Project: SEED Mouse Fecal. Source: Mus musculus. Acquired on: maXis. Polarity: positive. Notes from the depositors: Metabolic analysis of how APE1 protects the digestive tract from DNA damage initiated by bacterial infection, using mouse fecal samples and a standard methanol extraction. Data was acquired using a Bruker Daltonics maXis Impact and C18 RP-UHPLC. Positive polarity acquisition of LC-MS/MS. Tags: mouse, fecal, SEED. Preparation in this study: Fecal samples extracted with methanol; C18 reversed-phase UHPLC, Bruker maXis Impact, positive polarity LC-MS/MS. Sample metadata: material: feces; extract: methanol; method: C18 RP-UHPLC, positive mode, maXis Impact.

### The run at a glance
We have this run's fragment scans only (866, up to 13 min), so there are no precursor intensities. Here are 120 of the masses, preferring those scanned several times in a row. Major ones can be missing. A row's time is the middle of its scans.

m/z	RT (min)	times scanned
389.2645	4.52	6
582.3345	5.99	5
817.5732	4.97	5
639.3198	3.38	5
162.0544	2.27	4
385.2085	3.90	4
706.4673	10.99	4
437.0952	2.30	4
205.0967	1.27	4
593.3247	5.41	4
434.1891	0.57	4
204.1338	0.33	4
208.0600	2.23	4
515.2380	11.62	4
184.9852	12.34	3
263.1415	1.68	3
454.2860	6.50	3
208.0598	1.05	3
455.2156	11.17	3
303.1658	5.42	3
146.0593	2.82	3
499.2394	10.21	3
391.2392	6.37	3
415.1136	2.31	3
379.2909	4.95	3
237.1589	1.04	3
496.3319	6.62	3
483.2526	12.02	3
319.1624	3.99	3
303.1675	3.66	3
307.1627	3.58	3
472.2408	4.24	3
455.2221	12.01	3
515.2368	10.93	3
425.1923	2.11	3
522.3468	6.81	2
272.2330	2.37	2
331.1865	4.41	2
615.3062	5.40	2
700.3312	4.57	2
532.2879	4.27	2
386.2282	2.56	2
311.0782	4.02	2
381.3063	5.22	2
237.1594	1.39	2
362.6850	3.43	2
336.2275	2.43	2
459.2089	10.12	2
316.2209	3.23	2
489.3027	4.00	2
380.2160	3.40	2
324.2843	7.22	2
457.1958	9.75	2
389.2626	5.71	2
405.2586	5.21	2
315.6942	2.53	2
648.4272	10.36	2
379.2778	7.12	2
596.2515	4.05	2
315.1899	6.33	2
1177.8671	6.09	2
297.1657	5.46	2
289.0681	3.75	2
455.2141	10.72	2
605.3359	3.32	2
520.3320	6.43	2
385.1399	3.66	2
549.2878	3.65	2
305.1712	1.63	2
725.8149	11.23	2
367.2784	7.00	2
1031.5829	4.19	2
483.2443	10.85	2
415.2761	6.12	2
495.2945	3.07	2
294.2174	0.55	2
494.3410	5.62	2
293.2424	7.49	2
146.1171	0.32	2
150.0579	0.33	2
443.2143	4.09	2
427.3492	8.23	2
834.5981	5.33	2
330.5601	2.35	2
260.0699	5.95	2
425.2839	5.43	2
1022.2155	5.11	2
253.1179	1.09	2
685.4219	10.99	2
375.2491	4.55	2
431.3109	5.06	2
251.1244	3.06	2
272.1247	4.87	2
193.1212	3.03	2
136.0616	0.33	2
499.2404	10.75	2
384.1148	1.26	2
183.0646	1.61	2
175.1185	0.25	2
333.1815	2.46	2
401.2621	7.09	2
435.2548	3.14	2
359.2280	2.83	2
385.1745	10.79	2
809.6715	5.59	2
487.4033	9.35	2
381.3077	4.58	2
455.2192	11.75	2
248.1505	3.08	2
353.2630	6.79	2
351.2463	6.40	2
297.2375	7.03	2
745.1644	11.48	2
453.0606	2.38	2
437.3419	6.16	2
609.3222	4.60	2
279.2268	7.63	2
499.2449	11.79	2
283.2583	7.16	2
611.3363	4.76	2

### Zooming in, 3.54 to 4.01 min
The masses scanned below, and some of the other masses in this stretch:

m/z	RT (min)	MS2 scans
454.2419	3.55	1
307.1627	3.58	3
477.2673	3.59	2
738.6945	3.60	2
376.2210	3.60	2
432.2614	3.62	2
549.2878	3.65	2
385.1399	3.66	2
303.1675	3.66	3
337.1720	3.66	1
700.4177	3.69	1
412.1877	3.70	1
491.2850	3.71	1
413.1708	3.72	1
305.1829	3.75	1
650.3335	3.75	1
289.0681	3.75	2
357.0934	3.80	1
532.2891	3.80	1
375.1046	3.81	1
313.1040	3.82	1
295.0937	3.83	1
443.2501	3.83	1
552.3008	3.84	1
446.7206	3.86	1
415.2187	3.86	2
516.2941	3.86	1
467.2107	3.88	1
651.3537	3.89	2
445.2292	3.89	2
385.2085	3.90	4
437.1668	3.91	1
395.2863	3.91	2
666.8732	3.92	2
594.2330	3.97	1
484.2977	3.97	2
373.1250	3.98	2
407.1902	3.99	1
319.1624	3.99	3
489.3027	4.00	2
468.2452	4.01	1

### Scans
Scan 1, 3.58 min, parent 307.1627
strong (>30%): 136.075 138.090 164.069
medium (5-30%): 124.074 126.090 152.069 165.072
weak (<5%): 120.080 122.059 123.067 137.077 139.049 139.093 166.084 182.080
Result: The ion is C16H23N2O4+. (p = 0.99).
Peak formulas, by exact mass:
- 124.074 = C7H10NO+
- 126.090 = C7H12NO+
- 136.075 = C8H10NO+
- 138.090 = C8H12NO+
- 152.069 = C8H10NO2+
- 164.069 = C9H10NO2+

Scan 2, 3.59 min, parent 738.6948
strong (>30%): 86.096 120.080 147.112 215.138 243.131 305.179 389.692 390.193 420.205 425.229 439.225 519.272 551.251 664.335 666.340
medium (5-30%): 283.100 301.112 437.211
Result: Low-mass fragments fit 86.096 C5H12N+. No confident formula. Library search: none.

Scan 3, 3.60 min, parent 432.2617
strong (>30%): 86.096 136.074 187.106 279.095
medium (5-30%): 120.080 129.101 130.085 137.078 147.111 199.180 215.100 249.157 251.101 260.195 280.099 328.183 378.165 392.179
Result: Low-mass fragments fit 86.096 C5H12N+. No confident formula. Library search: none.

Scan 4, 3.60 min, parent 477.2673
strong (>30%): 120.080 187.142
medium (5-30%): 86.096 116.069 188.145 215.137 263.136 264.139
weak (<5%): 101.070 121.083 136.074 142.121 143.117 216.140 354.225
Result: Ion C24H37N4O6+, likely [M+H]+ of C24H36N4O6; structure open. (p = 0.98). Likely class: Polypeptides.
Ranked candidates for C24H36N4O6 [M+H]+:
- CCC(C)C(NC(=O)C(N)C(C)O)C(=O)NC(Cc1ccccc1)C(=O)N1CCCC1C(=O)O (in silico), p=0.13
- CC(C)CC(NC(=O)C(N)C(C)O)C(=O)NC(Cc1ccccc1)C(=O)N1CCCC1C(=O)O (in silico), p=0.08
- none of these, p=0.79
Peak formulas, by exact mass:
- 86.096 = C5H12N+
- 116.069 = C5H10NO2+
- 120.080 = C8H10N+
- 142.121 = C8H16NO+
- 187.142 = C9H19N2O2+
- 215.137 = C10H19N2O3+

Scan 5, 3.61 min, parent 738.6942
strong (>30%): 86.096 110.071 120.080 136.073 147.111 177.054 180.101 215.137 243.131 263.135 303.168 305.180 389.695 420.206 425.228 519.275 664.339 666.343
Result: Low-mass fragments fit 86.096 C5H12N+. No confident formula. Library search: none.

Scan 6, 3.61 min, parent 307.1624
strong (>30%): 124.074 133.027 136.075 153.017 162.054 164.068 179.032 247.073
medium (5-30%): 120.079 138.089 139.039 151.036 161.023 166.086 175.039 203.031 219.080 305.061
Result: The ion is C16H23N2O4+. This scan alone may not settle the call. (p = 0.97).
Peak formulas, by exact mass:
- 120.079 = C8H10N+
- 124.074 = C7H10NO+
- 133.027 = C8H5O2+
- 136.075 = C8H10NO+
- 138.089 = C8H12NO+
- 139.039 = C7H7O3+
- 153.017 = C7H5O4+
- 161.023 = C9H5O3+
- 162.054 = C9H8NO2+
- 164.068 = C9H10NO2+
- 166.086 = C9H12NO2+
- 175.039 = C10H7O3+
- 179.032 = C9H7O4+

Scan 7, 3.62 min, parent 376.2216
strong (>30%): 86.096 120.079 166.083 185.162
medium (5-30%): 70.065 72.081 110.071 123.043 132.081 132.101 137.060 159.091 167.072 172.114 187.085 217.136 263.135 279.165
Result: Best ion formula, uncertain: C17H34N3O4S+. This scan alone may not settle the call. (p = 0.72).
Peak formulas, by exact mass:
- 70.065 = C4H8N+
- 72.081 = C4H10N+
- 86.096 = C5H12N+
- 110.071 = C5H8N3+
- 120.079 = C8H10N+
- 123.043 = C7H7O2+
- 132.081 = C9H10N+
- 132.101 = C6H14NO2+
- 137.060 = C8H9O2+
- 159.091 = C10H11N2+
- 166.083 = C4H12N3O4+
- 172.114 = C9H18NS+
- 185.162 = C10H21N2O+
- 187.085 = C11H11N2O+
- 217.136 = C10H21N2OS+

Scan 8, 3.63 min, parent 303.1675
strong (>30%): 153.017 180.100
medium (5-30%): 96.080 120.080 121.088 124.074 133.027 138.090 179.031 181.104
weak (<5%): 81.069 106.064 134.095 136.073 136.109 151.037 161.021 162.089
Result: Best ion formula, uncertain: C17H23N2O3+. This scan alone may not settle the call. (p = 0.70).
Peak formulas, by exact mass:
- 96.080 = C6H10N+
- 120.080 = C8H10N+
- 124.074 = C7H10NO+
- 133.027 = C8H5O2+
- 134.095 = C9H12N+
- 138.090 = C8H12NO+
- 151.037 = C8H7O3+
- 161.021 = C9H5O3+
- 162.089 = C10H12NO+
- 180.100 = C10H14NO2+

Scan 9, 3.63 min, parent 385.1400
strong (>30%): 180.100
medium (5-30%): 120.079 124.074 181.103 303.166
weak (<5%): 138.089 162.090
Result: Candidate ion formulas, none certain: C17H25N2O6S+ 0.14. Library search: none.

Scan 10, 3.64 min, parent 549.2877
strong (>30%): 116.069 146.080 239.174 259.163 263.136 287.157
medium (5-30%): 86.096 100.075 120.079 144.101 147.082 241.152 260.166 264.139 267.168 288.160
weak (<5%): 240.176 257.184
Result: Best ion formula, uncertain: C27H41N4O8+. (p = 0.63).
Peak formulas, by exact mass:
- 86.096 = C5H12N+
- 100.075 = C5H10NO+
- 116.069 = C5H10NO2+
- 120.079 = C8H10N+
- 144.101 = C7H14NO2+
- 146.080 = C6H12NO3+
- 239.174 = C13H23N2O2+
- 257.184 = C13H25N2O3+
- 259.163 = C12H23N2O4+

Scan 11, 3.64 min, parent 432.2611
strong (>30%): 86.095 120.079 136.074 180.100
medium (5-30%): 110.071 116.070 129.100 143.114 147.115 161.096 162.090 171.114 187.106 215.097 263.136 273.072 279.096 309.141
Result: Low-mass fragments fit 116.070 C5H10NO2+, 86.095 C5H12N+. No confident formula. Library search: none.

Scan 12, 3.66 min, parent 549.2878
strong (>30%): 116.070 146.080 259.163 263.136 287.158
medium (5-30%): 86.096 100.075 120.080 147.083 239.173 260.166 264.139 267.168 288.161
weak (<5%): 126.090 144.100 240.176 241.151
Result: Best ion formula, uncertain: C27H41N4O8+. (p = 0.63).
Peak formulas, by exact mass:
- 86.096 = C5H12N+
- 100.075 = C5H10NO+
- 116.070 = C5H10NO2+
- 120.080 = C8H10N+
- 126.090 = C7H12NO+
- 144.100 = C7H14NO2+
- 146.080 = C6H12NO3+
- 259.163 = C12H23N2O4+

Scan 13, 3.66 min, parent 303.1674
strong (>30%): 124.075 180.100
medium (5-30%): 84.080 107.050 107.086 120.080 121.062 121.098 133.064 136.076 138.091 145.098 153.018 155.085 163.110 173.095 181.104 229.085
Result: Ion C17H23N2O3+, likely [M+H]+ of C17H22N2O3; structure open. This scan alone may not settle the call. (p = 0.77).
Peak formulas, by exact mass:
- 84.080 = C5H10N+
- 107.050 = C7H7O+
- 107.086 = C8H11+
- 120.080 = C8H10N+
- 121.062 = C8H9O+
- 121.098 = C4H13N2O2+
- 124.075 = C7H10NO+
- 133.064 = C9H9O+
- 136.076 = C8H10NO+
- 138.091 = C8H12NO+
- 145.098 = C6H13N2O2+
- 155.085 = C12H11+
- 163.110 = C11H15O+
- 173.095 = C12H13O+
- 180.100 = C10H14NO2+
- 229.085 = C14H13O3+ loss of C3H10N2

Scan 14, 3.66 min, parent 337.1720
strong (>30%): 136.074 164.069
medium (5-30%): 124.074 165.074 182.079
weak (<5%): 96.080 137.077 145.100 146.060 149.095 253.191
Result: Best ion formula, uncertain: C17H25N2O5+. (p = 0.54).
Peak formulas, by exact mass:
- 124.074 = C7H10NO+
- 136.074 = C8H10NO+
- 149.095 = C10H13O+
- 164.069 = C9H10NO2+
- 182.079 = C9H12NO3+

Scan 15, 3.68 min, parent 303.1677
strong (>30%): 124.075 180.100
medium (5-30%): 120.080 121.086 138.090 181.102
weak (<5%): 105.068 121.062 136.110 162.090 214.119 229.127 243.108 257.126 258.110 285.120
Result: Best ion formula, uncertain: C17H23N2O3+. (p = 0.53).
Peak formulas, by exact mass:
- 120.080 = C8H10N+
- 121.086 = C5H13O3+
- 124.075 = C7H10NO+
- 138.090 = C8H12NO+
- 162.090 = C10H12NO+
- 180.100 = C10H14NO2+

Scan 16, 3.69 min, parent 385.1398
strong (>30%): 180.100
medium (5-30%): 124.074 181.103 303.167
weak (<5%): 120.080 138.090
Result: Candidate ion formulas, none certain: C17H25N2O6S+ 0.16. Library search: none.

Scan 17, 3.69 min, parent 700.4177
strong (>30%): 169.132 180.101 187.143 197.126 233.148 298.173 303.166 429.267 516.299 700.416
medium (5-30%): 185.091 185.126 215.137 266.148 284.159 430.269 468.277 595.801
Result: Best ion formula, uncertain: C32H58N7O10+. (p = 0.59).
Peak formulas, by exact mass:
- 169.132 = C9H17N2O+
- 180.101 = C10H14NO2+
- 185.091 = C8H13N2O3+
- 187.143 = C9H19N2O2+
- 215.137 = C10H19N2O3+
- 266.148 = C13H20N3O3+
- 700.416 = C32H58N7O10+ precursor

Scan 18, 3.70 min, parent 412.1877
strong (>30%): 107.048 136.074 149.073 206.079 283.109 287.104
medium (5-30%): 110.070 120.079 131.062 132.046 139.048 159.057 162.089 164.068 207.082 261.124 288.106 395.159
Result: Losses from the precursor: NH3 to 395.159. Candidate ion formulas, none certain: C19H30N3O5S+ 0.63. Top candidate: [M+H]+ of C19H29N3O5S. Assuming C19H30N3O5S+: assigned product ions: 395.159 C19H27N2O5S+, 287.104 C12H19N2O4S+, 206.079 C11H12NO3+, 164.068 C9H10NO2+, 162.089 C10H12NO+, 159.057 C6H11N2OS+, 149.073 C5H13N2OS+, 139.048 C6H7N2O2+, 136.074 C8H10NO+, 132.046 C5H10NOS+, 131.062 C5H11N2S+, 120.079 C8H10N+, 110.070 C5H8N3+, 107.048 C7H7O+. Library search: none.

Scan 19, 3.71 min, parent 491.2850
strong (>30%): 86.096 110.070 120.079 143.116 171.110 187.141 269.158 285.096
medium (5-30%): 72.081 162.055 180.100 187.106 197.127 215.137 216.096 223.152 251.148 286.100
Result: Best ion formula, uncertain: C25H39N4O6+. This spectrum alone may not be enough to confirm it. (p = 0.66).
Peak formulas, by exact mass:
- 72.081 = C4H10N+
- 86.096 = C5H12N+
- 110.070 = C5H8N3+
- 120.079 = C8H10N+
- 143.116 = C7H15N2O+
- 162.055 = C9H8NO2+
- 171.110 = C8H15N2O2+
- 187.106 = C8H15N2O3+
- 187.141 = C9H19N2O2+
- 197.127 = C10H17N2O2+
- 215.137 = C10H19N2O3+
- 216.096 = C8H14N3O4+
- 269.158 = C12H21N4O3+

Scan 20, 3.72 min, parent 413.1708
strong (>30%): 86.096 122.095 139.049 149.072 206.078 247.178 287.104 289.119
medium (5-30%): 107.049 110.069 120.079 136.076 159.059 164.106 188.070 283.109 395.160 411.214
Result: Ion C19H29N2O6S+, likely [M+H]+ of C19H28N2O6S; structure open. This scan alone may not settle the call. (p = 0.88).
Ranked candidates for C19H28N2O6S [M+H]+:
- CC(C)(CO)C(O)C(=O)NCCC(=O)NCCSC(=O)Cc1ccc(O)cc1 (in silico), p=0.14
- none of these, p=0.86
Peak formulas, by exact mass:
- 86.096 = C5H12N+
- 107.049 = C7H7O+
- 120.079 = C8H10N+
- 122.095 = C8H12N+
- 136.076 = C8H10NO+
- 139.049 = C6H7N2O2+
- 149.072 = C8H9N2O+
- 159.059 = C6H11N2OS+
- 164.106 = C10H14NO+
- 188.070 = C11H10NO2+
- 247.178 = C15H23N2O+
- 287.104 = C12H19N2O4S+
- 395.160 = C19H27N2O5S+ loss of H2O

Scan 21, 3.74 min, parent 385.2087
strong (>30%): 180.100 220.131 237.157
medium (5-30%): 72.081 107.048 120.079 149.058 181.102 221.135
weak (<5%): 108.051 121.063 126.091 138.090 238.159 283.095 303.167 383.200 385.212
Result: The ion is C22H29N2O4+. (p = 0.98).
Peak formulas, by exact mass:
- 72.081 = C4H10N+
- 107.048 = C7H7O+
- 120.079 = C8H10N+
- 149.058 = C9H9O2+
- 180.100 = C10H14NO2+
- 220.131 = C13H18NO2+
- 237.157 = C13H21N2O2+
- 385.212 = C22H29N2O4+ precursor

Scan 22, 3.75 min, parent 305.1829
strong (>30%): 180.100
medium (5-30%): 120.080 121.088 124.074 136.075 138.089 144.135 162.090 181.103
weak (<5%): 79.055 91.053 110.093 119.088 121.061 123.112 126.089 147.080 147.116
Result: Best ion formula, uncertain: C17H25N2O3+. This scan alone may not settle the call. (p = 0.79).
Peak formulas, by exact mass:
- 79.055 = C6H7+
- 120.080 = C8H10N+
- 124.074 = C7H10NO+
- 136.075 = C8H10NO+
- 138.089 = C8H12NO+
- 162.090 = C10H12NO+
- 180.100 = C10H14NO2+

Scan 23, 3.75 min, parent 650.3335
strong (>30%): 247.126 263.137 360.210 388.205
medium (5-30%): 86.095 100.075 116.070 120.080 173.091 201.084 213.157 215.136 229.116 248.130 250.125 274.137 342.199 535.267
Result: Ion C31H48N5O10+, likely [M+H]+ of C31H47N5O10; structure open. (p = 0.78). Likely class: Carboxylic acids and derivatives.
Peak formulas, by exact mass:
- 86.095 = C5H12N+
- 100.075 = C5H10NO+
- 116.070 = C5H10NO2+
- 120.080 = C8H10N+
- 173.091 = C7H13N2O3+
- 213.157 = C11H21N2O2+
- 247.126 = C10H19N2O5+
- 250.125 = C10H20NO6+
- 263.137 = C14H19N2O3+
- 535.267 = C27H39N2O9+

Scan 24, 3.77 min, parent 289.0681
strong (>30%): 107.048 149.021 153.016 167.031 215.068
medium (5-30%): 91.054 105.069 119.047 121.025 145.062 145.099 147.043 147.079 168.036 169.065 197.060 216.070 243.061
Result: Tentative: Dihydrokaempferol (C15H12O6, [M+H]+), c1c(O)cc2c(c1O)C(=O)C(O)C(c1ccc(O)cc1)O2, or a close isomer.
Peak formulas, by exact mass:
- 107.048 = C7H7O+
- 119.047 = C8H7O+
- 147.043 = C9H7O2+
- 149.021 = C8H5O3+
- 153.016 = C7H5O4+
- 167.031 = C8H7O4+
- 169.065 = C12H9O+
- 197.060 = C13H9O2+ loss of C2H4O4
- 215.068 = C13H11O3+ loss of C2H2O3

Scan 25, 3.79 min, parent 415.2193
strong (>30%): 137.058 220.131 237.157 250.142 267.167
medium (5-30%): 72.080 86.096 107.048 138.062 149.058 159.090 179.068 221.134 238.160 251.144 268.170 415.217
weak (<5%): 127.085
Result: Ion C23H31N2O5+, likely [M+H]+ of C23H30N2O5; structure open. (p = 0.97).
Ranked candidates for C23H30N2O5 [M+H]+:
- COc1cc(CCC(=O)NCCCCNC(=O)CCc2ccc(O)cc2)ccc1O (in silico), p=0.20
- none of these, p=0.80
Peak formulas, by exact mass:
- 72.080 = C4H10N+
- 86.096 = C5H12N+
- 107.048 = C7H7O+
- 127.085 = C6H11N2O+
- 137.058 = C8H9O2+
- 149.058 = C9H9O2+
- 159.090 = C10H11N2+
- 179.068 = C10H11O3+
- 220.131 = C13H18NO2+
- 237.157 = C13H21N2O2+
- 250.142 = C14H20NO3+
- 267.167 = C14H23N2O3+
- 415.217 = C23H31N2O5+ precursor

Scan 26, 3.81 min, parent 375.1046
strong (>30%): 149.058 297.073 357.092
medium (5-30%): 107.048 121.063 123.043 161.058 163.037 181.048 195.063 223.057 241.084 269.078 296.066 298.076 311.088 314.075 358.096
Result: Ion C19H19O8+, likely [M+H]+ of C19H18O8; structure open. (p = 0.88).
Peak formulas, by exact mass:
- 107.048 = C7H7O+
- 121.063 = C8H9O+
- 123.043 = C7H7O2+
- 149.058 = C9H9O2+
- 161.058 = C10H9O2+
- 163.037 = C9H7O3+
- 181.048 = C9H9O4+
- 195.063 = C10H11O4+
- 223.057 = C11H11O5+
- 241.084 = C15H13O3+
- 269.078 = C16H13O4+
- 297.073 = C17H13O5+ loss of C2H6O3
- 311.088 = C18H15O5+ loss of CH2O2 + H2O
- 357.092 = C19H17O7+ loss of H2O

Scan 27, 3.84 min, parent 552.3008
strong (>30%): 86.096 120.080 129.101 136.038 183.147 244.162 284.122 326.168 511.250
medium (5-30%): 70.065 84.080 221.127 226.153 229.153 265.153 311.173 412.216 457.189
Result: Low-mass fragments fit 86.096 C5H12N+, 84.080 C5H10N+, 70.065 C4H8N+. No confident formula. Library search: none.

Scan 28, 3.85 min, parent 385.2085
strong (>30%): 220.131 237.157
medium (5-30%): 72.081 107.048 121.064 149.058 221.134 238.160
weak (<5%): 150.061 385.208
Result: The ion is C22H29N2O4+. (p = 0.99).
Peak formulas, by exact mass:
- 72.081 = C4H10N+
- 107.048 = C7H7O+
- 121.064 = C8H9O+
- 149.058 = C9H9O2+
- 220.131 = C13H18NO2+
- 237.157 = C13H21N2O2+
- 385.208 = C22H29N2O4+ precursor

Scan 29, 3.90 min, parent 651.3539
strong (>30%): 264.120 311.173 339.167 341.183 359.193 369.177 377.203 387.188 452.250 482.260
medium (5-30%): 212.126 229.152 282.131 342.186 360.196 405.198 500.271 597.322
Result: Ion C32H51N4O10+, likely [M+H]+ of C32H50N4O10; structure open. (p = 0.94).
Ranked candidates for C32H50N4O10 [M+H]+:
- CC(C)CC(NC(=O)C(Cc1ccccc1)NCC(=O)C(O)C(O)C(O)CO)C(=O)NC(CC(C)C)C(=O)N1CCCC1C(=O)O (in silico), p=0.18
- none of these, p=0.82
Peak formulas, by exact mass:
- 229.152 = C11H21N2O3+
- 452.250 = C20H38NO10+
- 500.271 = C27H38N3O6+
- 597.322 = C32H45N4O7+ loss of 3 H2O

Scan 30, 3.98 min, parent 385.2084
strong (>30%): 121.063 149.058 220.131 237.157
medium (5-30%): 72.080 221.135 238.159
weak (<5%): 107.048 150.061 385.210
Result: The ion is C22H29N2O4+. (p = 0.99).
Peak formulas, by exact mass:
- 72.080 = C4H10N+
- 107.048 = C7H7O+
- 121.063 = C8H9O+
- 149.058 = C9H9O2+
- 220.131 = C13H18NO2+
- 237.157 = C13H21N2O2+
- 385.210 = C22H29N2O4+ precursor

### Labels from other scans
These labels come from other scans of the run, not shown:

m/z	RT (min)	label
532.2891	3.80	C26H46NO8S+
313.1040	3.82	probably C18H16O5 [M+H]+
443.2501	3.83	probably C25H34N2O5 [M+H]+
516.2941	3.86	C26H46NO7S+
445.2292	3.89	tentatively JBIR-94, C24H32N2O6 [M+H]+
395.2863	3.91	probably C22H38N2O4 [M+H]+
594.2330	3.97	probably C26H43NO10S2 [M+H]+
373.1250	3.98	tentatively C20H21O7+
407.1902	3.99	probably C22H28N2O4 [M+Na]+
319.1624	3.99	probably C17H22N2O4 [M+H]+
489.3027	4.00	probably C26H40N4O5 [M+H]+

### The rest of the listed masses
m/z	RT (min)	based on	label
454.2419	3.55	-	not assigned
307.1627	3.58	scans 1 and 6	C16H23N2O4+
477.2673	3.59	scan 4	probably C24H36N4O6 [M+H]+
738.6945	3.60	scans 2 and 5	not assigned
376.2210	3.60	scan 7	tentatively C17H34N3O4S+
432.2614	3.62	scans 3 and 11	not assigned
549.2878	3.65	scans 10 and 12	tentatively C27H41N4O8+
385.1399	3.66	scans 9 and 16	not assigned
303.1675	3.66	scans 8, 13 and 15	probably C17H22N2O3 [M+H]+
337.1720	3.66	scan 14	tentatively C17H25N2O5+
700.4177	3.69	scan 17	tentatively C32H58N7O10+
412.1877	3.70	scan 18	not assigned
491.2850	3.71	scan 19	tentatively C25H39N4O6+
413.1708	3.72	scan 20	probably C19H28N2O6S [M+H]+
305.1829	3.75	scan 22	tentatively C17H25N2O3+
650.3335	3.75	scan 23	probably C31H47N5O10 [M+H]+
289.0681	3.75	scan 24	tentatively Dihydrokaempferol or an isomer, C15H12O6 [M+H]+
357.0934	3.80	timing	probably [M+H-H2O]+ of the molecule that gives 375.1046 (C19H18O8)
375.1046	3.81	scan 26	probably C19H18O8 [M+H]+
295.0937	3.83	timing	probably [M+H-H2O]+ of the molecule that gives 313.1040 (C18H16O5)
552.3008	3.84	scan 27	not assigned
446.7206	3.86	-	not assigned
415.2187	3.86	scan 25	probably C23H30N2O5 [M+H]+
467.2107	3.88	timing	probably [M+Na]+ of the molecule that gives 445.2292 (tentatively JBIR-94)
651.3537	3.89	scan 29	probably C32H50N4O10 [M+H]+
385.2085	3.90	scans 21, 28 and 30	C22H29N2O4+
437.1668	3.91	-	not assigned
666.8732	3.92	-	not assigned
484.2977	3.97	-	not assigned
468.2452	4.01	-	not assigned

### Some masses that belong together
- At 3.81 min, 2 masses probably come from one molecule, C19H18O8: 375.1046 [M+H]+ and 357.0934 [M+H-H2O]+.
- At 3.82 min, 2 masses probably come from one molecule, C18H16O5: 313.1040 [M+H]+ and 295.0937 [M+H-H2O]+.
- At 3.89 min, 2 masses probably come from one molecule, tentatively JBIR-94 (C24H32N2O6): 445.2292 [M+H]+ and 467.2107 [M+Na]+.